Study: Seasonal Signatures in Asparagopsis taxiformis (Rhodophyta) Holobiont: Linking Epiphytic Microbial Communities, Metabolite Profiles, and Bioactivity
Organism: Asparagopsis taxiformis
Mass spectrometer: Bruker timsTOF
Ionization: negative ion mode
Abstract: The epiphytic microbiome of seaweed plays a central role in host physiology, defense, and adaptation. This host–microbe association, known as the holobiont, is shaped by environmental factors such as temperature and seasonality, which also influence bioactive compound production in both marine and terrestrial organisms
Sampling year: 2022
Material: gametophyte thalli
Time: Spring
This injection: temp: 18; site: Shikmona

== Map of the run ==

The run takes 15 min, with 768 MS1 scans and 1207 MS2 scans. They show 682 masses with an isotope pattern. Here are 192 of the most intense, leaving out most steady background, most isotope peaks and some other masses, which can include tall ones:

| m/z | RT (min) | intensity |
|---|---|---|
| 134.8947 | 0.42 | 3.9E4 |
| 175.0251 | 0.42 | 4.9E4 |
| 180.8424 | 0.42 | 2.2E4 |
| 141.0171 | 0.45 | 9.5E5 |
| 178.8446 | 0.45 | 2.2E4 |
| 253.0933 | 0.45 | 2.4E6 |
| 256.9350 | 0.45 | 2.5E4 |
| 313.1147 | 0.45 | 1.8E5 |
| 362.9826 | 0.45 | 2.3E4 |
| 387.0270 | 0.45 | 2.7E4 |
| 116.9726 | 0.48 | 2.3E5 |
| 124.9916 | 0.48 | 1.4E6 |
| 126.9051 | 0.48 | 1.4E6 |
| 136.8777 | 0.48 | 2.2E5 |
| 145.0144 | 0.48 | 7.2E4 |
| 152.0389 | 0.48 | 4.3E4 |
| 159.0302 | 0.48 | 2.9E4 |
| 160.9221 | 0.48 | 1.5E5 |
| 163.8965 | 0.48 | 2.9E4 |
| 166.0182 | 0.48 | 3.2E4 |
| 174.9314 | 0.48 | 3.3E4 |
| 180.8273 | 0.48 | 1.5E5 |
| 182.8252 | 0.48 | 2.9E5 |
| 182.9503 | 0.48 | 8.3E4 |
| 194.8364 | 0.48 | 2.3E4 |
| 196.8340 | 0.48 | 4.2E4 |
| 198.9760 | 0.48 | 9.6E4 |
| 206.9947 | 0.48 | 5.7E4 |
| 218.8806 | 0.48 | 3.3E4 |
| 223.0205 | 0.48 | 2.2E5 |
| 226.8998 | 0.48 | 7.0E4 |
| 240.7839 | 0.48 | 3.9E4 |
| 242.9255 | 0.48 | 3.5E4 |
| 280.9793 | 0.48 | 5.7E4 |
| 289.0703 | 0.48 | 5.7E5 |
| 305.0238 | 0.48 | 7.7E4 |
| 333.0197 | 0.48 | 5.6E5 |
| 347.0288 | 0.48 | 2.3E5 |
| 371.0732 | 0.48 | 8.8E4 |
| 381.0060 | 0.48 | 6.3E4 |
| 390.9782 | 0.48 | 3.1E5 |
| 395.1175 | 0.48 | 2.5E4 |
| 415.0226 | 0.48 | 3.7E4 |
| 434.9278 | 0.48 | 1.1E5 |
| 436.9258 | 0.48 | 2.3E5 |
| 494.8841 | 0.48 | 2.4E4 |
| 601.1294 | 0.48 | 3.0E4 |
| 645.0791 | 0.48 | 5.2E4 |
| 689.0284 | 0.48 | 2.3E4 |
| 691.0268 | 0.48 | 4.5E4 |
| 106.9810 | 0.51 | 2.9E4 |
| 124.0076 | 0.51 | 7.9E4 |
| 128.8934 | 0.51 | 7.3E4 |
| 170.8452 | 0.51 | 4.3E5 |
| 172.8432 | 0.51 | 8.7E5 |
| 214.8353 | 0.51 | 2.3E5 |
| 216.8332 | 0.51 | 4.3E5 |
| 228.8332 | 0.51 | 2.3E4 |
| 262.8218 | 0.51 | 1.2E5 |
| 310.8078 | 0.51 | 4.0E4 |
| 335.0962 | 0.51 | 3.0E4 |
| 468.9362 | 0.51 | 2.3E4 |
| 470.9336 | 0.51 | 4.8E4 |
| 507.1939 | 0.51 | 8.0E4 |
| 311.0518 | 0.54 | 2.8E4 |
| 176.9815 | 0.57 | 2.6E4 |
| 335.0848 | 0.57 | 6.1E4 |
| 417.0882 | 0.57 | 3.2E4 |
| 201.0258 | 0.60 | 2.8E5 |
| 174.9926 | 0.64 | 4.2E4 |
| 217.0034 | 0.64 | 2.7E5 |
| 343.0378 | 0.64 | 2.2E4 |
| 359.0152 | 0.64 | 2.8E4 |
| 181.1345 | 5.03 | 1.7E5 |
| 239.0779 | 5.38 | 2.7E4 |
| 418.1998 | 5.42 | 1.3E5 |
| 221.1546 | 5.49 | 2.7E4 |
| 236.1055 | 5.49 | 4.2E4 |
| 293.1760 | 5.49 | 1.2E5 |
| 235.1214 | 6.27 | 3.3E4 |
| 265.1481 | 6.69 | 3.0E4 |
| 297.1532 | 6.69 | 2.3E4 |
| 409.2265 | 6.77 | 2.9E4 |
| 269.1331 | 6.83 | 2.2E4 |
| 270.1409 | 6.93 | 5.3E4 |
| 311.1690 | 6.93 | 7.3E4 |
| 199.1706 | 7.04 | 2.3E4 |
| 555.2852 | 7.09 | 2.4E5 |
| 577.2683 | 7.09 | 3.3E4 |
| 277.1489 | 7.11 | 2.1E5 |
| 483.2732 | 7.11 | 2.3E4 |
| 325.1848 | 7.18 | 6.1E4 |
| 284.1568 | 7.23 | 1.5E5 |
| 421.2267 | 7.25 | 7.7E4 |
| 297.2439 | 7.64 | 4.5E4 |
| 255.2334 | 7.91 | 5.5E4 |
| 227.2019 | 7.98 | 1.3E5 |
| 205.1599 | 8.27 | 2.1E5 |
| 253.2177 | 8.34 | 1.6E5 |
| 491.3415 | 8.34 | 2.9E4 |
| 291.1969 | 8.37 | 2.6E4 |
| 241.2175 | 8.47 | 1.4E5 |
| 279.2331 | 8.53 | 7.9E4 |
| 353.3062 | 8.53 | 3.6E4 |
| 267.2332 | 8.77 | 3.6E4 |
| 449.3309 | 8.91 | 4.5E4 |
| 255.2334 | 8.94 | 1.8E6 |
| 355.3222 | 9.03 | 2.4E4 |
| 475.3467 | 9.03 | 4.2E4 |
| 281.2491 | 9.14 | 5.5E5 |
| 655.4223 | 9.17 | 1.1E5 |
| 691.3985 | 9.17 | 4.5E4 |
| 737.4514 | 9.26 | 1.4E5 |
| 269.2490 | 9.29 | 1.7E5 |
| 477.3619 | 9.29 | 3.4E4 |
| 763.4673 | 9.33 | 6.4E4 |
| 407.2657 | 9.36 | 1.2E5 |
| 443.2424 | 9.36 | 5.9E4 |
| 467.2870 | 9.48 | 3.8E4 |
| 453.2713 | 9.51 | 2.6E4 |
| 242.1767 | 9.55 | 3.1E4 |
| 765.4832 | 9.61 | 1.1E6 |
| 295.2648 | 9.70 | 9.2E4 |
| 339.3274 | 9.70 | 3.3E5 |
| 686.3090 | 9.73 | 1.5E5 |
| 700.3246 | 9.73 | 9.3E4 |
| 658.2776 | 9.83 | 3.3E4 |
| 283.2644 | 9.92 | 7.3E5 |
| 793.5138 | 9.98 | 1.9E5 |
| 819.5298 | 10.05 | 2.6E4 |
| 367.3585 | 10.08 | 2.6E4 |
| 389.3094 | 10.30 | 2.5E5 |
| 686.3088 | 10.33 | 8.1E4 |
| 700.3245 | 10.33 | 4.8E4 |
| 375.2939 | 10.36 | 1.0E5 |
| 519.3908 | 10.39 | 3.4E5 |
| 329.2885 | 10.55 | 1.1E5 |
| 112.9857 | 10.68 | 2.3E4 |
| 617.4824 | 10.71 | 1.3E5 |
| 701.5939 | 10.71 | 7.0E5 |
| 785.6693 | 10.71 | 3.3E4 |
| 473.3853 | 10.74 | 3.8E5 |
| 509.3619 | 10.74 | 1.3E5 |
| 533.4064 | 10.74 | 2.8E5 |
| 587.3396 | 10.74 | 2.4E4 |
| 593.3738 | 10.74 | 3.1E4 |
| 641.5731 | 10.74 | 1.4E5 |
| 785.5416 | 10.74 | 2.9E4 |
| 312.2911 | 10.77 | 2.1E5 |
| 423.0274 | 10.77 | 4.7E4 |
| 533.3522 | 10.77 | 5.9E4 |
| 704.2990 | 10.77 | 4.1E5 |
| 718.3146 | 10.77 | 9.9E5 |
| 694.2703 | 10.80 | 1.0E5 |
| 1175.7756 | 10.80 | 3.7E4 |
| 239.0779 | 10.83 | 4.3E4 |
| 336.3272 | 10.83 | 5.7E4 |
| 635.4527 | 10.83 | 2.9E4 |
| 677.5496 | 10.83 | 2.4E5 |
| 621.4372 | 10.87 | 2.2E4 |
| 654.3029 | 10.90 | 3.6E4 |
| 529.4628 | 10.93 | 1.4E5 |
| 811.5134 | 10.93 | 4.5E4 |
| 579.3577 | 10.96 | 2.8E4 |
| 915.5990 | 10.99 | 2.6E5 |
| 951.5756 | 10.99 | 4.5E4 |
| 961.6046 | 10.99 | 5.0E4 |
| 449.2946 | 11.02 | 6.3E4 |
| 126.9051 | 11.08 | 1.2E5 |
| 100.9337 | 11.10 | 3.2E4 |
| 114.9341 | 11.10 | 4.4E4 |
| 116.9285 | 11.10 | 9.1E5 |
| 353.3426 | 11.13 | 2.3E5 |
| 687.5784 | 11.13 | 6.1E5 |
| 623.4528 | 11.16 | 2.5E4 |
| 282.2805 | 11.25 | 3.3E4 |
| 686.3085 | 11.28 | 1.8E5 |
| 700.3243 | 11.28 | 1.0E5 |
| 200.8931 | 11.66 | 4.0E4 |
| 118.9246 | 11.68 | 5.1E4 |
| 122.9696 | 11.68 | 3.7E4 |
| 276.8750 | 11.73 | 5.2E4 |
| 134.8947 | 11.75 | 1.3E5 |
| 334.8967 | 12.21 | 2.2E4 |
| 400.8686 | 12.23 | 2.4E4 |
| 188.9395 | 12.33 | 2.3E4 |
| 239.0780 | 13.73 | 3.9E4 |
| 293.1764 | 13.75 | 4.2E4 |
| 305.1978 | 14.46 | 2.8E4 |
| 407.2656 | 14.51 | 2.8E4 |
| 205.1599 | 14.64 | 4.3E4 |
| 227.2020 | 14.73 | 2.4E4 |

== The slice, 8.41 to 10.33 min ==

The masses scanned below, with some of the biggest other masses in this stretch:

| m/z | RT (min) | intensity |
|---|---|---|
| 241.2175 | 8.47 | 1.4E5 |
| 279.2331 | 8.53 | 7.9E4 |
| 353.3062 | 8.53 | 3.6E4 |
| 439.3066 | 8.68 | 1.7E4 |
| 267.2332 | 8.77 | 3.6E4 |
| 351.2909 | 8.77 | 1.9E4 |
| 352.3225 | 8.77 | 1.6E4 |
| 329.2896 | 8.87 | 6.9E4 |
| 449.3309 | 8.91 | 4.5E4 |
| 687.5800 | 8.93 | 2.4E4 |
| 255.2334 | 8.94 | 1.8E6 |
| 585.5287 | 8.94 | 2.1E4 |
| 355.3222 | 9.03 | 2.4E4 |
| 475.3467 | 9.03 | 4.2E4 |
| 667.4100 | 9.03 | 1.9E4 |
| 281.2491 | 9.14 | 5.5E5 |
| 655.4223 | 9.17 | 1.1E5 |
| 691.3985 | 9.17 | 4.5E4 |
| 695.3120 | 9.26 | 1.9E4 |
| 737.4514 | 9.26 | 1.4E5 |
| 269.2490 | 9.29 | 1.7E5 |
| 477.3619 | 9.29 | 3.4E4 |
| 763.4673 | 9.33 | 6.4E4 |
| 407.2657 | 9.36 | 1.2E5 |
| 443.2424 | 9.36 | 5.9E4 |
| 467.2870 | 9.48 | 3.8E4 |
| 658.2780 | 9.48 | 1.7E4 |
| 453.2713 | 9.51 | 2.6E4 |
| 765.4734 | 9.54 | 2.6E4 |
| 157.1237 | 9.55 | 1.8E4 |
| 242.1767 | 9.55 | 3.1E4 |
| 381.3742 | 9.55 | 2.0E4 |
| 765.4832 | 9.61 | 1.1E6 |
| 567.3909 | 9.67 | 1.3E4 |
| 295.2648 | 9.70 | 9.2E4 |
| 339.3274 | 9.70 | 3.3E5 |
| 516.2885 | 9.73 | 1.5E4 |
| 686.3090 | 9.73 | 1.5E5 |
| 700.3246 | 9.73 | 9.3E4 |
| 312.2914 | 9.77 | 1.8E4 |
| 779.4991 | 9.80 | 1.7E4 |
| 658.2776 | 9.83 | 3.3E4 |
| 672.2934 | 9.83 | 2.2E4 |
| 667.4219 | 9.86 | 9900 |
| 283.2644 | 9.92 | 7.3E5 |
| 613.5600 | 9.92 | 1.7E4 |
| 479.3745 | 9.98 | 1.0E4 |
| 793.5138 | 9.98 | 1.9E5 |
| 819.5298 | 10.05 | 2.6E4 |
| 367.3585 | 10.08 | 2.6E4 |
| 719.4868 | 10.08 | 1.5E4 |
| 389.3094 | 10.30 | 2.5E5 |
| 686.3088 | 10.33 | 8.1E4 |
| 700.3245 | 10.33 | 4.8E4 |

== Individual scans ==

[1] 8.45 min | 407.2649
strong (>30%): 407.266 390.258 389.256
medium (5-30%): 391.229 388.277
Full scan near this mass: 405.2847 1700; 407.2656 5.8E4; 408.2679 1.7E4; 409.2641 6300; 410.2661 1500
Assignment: Tentative composition C20H39O8-. A better scan would help confirm this. Estimated probability 0.80.
Peaks: 407.266 precursor | 389.256 C20H37O7-

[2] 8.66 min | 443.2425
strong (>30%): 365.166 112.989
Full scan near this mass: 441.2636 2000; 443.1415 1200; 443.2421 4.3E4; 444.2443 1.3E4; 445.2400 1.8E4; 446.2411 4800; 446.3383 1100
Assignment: Composition C26H35O6-; not identified further. A better scan would help confirm this. Much of the strong signal is not assigned to this ion.

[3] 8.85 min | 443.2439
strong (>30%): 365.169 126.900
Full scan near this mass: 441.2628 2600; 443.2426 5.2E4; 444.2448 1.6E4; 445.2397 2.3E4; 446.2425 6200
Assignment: Composition C26H35O6-; not identified further. A better scan would help confirm this. Much of the strong signal is not assigned to this ion.

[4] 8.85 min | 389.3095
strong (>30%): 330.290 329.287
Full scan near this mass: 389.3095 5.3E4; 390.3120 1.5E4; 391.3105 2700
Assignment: Tentative composition C22H45O3S-. Another ion of the same compound would help confirm this.

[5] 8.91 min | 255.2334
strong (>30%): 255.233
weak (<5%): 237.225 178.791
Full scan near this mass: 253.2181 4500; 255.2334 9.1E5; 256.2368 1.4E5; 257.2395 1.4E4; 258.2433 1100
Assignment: Composition C16H31O2-; not identified further. A better scan would help confirm this.

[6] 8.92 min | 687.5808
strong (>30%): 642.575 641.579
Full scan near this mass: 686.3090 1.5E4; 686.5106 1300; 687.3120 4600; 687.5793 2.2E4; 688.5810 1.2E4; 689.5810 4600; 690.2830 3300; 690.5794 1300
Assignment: Tentative composition C40H79O8-. A better scan would help confirm this.

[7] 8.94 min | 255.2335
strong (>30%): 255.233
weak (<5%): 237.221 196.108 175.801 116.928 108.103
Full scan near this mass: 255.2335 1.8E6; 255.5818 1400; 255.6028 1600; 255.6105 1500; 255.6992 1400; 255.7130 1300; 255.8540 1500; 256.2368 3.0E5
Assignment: C16H31O2-; most likely C16H32O2 as [M-H]-. No structure assigned.

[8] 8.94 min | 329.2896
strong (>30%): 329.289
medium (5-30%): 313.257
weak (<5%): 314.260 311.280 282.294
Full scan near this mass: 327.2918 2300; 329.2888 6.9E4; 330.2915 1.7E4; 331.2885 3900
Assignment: Tentative composition C20H41OS-. A better scan would help confirm this. Estimated probability 0.79.
Peaks: 329.289 precursor | 313.257 C19H37OS-

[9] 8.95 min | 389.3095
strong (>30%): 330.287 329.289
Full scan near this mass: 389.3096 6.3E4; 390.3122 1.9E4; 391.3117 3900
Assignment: Tentative composition C22H45O3S-. Another ion of the same compound would help confirm this. Estimated probability 0.52.
Peaks: 329.289 C20H41OS-

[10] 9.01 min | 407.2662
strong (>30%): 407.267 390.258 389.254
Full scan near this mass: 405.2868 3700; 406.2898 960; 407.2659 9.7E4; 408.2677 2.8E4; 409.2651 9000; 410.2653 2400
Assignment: Composition C20H39O8-; not identified further. A better scan would help confirm this. Estimated probability 0.91.
Peaks: 407.267 precursor | 389.254 C20H37O7-

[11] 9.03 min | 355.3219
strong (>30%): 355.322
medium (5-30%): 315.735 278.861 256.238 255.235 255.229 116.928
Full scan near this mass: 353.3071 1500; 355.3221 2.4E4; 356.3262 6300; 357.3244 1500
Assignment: Tentative composition C22H43O3-. A better scan would help confirm this.

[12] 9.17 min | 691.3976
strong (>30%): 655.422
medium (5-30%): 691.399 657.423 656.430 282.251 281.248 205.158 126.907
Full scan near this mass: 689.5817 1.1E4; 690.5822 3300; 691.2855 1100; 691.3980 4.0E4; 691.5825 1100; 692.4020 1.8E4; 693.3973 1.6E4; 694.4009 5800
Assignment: C39H60ClO8-; most likely C39H60O8 as [M+Cl]-. No structure assigned. Estimated probability 0.90. Likely class: Benzene and substituted derivatives. Another ion of the same compound would help confirm this.
Peaks: 691.399 precursor | 656.430 C39H60O8-• | 655.422 C39H59O8- | 281.248 C18H33O2-

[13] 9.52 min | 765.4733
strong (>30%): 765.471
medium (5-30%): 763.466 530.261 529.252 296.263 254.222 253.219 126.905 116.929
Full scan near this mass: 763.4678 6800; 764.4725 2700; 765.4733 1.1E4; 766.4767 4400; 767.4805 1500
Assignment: Tentative composition C42H70O10P-. A better scan would help confirm this.

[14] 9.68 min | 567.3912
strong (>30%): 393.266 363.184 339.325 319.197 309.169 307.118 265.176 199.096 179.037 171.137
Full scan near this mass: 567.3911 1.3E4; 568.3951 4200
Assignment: Tentative composition C32H55O8-. A better scan would help confirm this.

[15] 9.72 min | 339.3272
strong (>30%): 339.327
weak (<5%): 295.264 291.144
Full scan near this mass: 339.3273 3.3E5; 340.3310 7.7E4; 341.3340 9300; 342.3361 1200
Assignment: C22H43O2-; most likely C22H44O2 as [M-H]-. No structure assigned. A better scan would help confirm this. Estimated probability 0.78.
Peaks: 339.327 precursor | 295.264 C19H35O2-
Structure candidates for C22H44O2 [M-H]-, most likely first: behenic-acid, CCCCCCCCCCCCCCCCCCCCCC(=O)O, p=0.39 | none of these, p=0.61

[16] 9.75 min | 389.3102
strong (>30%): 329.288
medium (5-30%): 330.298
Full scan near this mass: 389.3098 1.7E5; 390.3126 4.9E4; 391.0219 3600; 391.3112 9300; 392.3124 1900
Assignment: Tentative composition C22H45O3S-. Another ion of the same compound would help confirm this. Estimated probability 0.56.
Peaks: 329.288 C20H41OS-

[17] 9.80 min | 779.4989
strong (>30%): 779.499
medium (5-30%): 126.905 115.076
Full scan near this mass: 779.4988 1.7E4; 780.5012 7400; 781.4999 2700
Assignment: Tentative composition C40H75O12S-. A better scan would help confirm this.

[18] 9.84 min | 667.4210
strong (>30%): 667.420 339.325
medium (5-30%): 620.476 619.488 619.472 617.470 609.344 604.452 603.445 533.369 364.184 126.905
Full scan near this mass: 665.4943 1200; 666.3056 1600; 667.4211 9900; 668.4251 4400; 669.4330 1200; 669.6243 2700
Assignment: Tentative composition C40H59O8-. A better scan would help confirm this.

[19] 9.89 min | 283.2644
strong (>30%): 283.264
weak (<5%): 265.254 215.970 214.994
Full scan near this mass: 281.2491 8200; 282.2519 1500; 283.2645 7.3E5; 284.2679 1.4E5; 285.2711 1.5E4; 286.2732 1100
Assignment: C18H35O2-; most likely C18H36O2 as [M-H]-. No structure assigned.

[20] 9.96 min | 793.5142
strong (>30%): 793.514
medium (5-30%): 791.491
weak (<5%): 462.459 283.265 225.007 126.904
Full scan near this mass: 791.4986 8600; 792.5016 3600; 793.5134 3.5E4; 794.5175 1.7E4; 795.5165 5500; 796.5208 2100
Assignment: SQDG 32:0, C41H78O12S, [M-H]-; sulfoquinovosyldiacylglycerol by its class-specific fragments.
Peaks: 793.514 precursor | 283.265 C18H35O2- | 225.007 C6H9O7S-

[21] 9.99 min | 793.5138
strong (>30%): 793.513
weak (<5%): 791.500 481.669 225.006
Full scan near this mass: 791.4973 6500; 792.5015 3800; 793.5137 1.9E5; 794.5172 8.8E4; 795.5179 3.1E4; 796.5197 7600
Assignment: Composition C41H77O12S-; not identified further. A better scan would help confirm this.

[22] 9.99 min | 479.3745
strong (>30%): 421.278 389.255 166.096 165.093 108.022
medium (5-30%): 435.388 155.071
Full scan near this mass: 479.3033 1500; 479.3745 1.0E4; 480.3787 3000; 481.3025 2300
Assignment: C29H51O5-; most likely C29H52O5 as [M-H]-. No structure assigned. A better scan would help confirm this. Estimated probability 0.89.
Peaks: 165.093 C10H13O2- | 155.071 C8H11O3- | 108.022 C6H4O2-•

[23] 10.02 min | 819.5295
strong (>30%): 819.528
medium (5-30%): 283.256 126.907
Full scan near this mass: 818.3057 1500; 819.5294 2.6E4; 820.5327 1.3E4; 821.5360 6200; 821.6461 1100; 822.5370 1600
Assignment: Tentative composition C43H79O12S-. A better scan would help confirm this.

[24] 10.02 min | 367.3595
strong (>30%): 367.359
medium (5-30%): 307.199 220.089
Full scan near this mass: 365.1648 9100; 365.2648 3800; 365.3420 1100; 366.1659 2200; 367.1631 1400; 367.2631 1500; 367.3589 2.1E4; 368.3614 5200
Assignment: Tentative composition C24H47O2-.

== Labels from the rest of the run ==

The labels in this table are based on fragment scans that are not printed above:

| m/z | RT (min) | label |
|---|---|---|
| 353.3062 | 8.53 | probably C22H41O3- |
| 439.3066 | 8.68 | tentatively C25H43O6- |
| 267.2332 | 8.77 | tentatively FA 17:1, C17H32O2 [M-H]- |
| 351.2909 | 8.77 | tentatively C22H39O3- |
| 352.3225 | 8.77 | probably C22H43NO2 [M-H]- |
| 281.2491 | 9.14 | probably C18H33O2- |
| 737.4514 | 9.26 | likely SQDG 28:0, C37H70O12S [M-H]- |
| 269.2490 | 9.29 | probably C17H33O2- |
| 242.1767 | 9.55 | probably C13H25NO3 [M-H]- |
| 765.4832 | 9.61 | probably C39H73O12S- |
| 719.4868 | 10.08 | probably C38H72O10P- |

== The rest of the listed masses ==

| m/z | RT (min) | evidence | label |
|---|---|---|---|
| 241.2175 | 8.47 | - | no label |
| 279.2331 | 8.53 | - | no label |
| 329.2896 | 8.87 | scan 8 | tentatively C20H41OS- |
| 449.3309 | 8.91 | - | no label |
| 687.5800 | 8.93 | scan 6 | tentatively C40H79O8- |
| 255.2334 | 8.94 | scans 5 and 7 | probably C16H32O2 [M-H]- |
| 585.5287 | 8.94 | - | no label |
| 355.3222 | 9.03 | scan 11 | tentatively C22H43O3- |
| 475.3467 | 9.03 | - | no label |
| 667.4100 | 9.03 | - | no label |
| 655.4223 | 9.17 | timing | probably [M-H]- of the molecule that gives 691.3985 (C39H60O8) |
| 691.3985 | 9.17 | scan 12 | probably C39H60O8 [M+Cl]- |
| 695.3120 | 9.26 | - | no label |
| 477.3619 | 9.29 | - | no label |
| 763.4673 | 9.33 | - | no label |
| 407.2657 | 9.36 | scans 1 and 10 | tentatively C20H39O8- |
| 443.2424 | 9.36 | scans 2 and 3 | probably C26H35O6- (the spectrum may be mixed) |
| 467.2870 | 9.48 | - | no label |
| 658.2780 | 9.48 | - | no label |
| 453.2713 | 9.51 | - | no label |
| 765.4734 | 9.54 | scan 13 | tentatively C42H70O10P- |
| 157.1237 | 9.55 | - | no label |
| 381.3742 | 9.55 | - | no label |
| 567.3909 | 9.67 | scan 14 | tentatively C32H55O8- |
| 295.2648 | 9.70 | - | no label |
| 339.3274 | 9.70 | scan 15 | probably C22H44O2 [M-H]- |
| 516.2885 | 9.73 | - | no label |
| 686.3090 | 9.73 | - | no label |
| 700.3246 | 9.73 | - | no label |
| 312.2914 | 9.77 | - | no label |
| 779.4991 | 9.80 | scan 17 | tentatively C40H75O12S- |
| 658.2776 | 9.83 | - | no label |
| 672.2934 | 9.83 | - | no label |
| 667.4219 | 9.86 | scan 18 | tentatively C40H59O8- |
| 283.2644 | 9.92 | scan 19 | probably C18H36O2 [M-H]- |
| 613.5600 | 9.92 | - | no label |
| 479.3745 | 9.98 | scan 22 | probably C29H52O5 [M-H]- |
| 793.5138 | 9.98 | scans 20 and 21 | SQDG 32:0, C41H78O12S [M-H]- |
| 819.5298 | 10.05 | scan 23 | tentatively C43H79O12S- |
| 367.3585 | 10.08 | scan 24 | tentatively C24H47O2- |
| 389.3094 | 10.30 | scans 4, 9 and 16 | tentatively C22H45O3S- |
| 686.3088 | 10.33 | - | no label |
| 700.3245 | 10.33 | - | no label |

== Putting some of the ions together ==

- At 9.17 min, 2 masses probably come from one molecule, C39H60O8: 691.3985 [M+Cl]- and 655.4223 [M-H]-.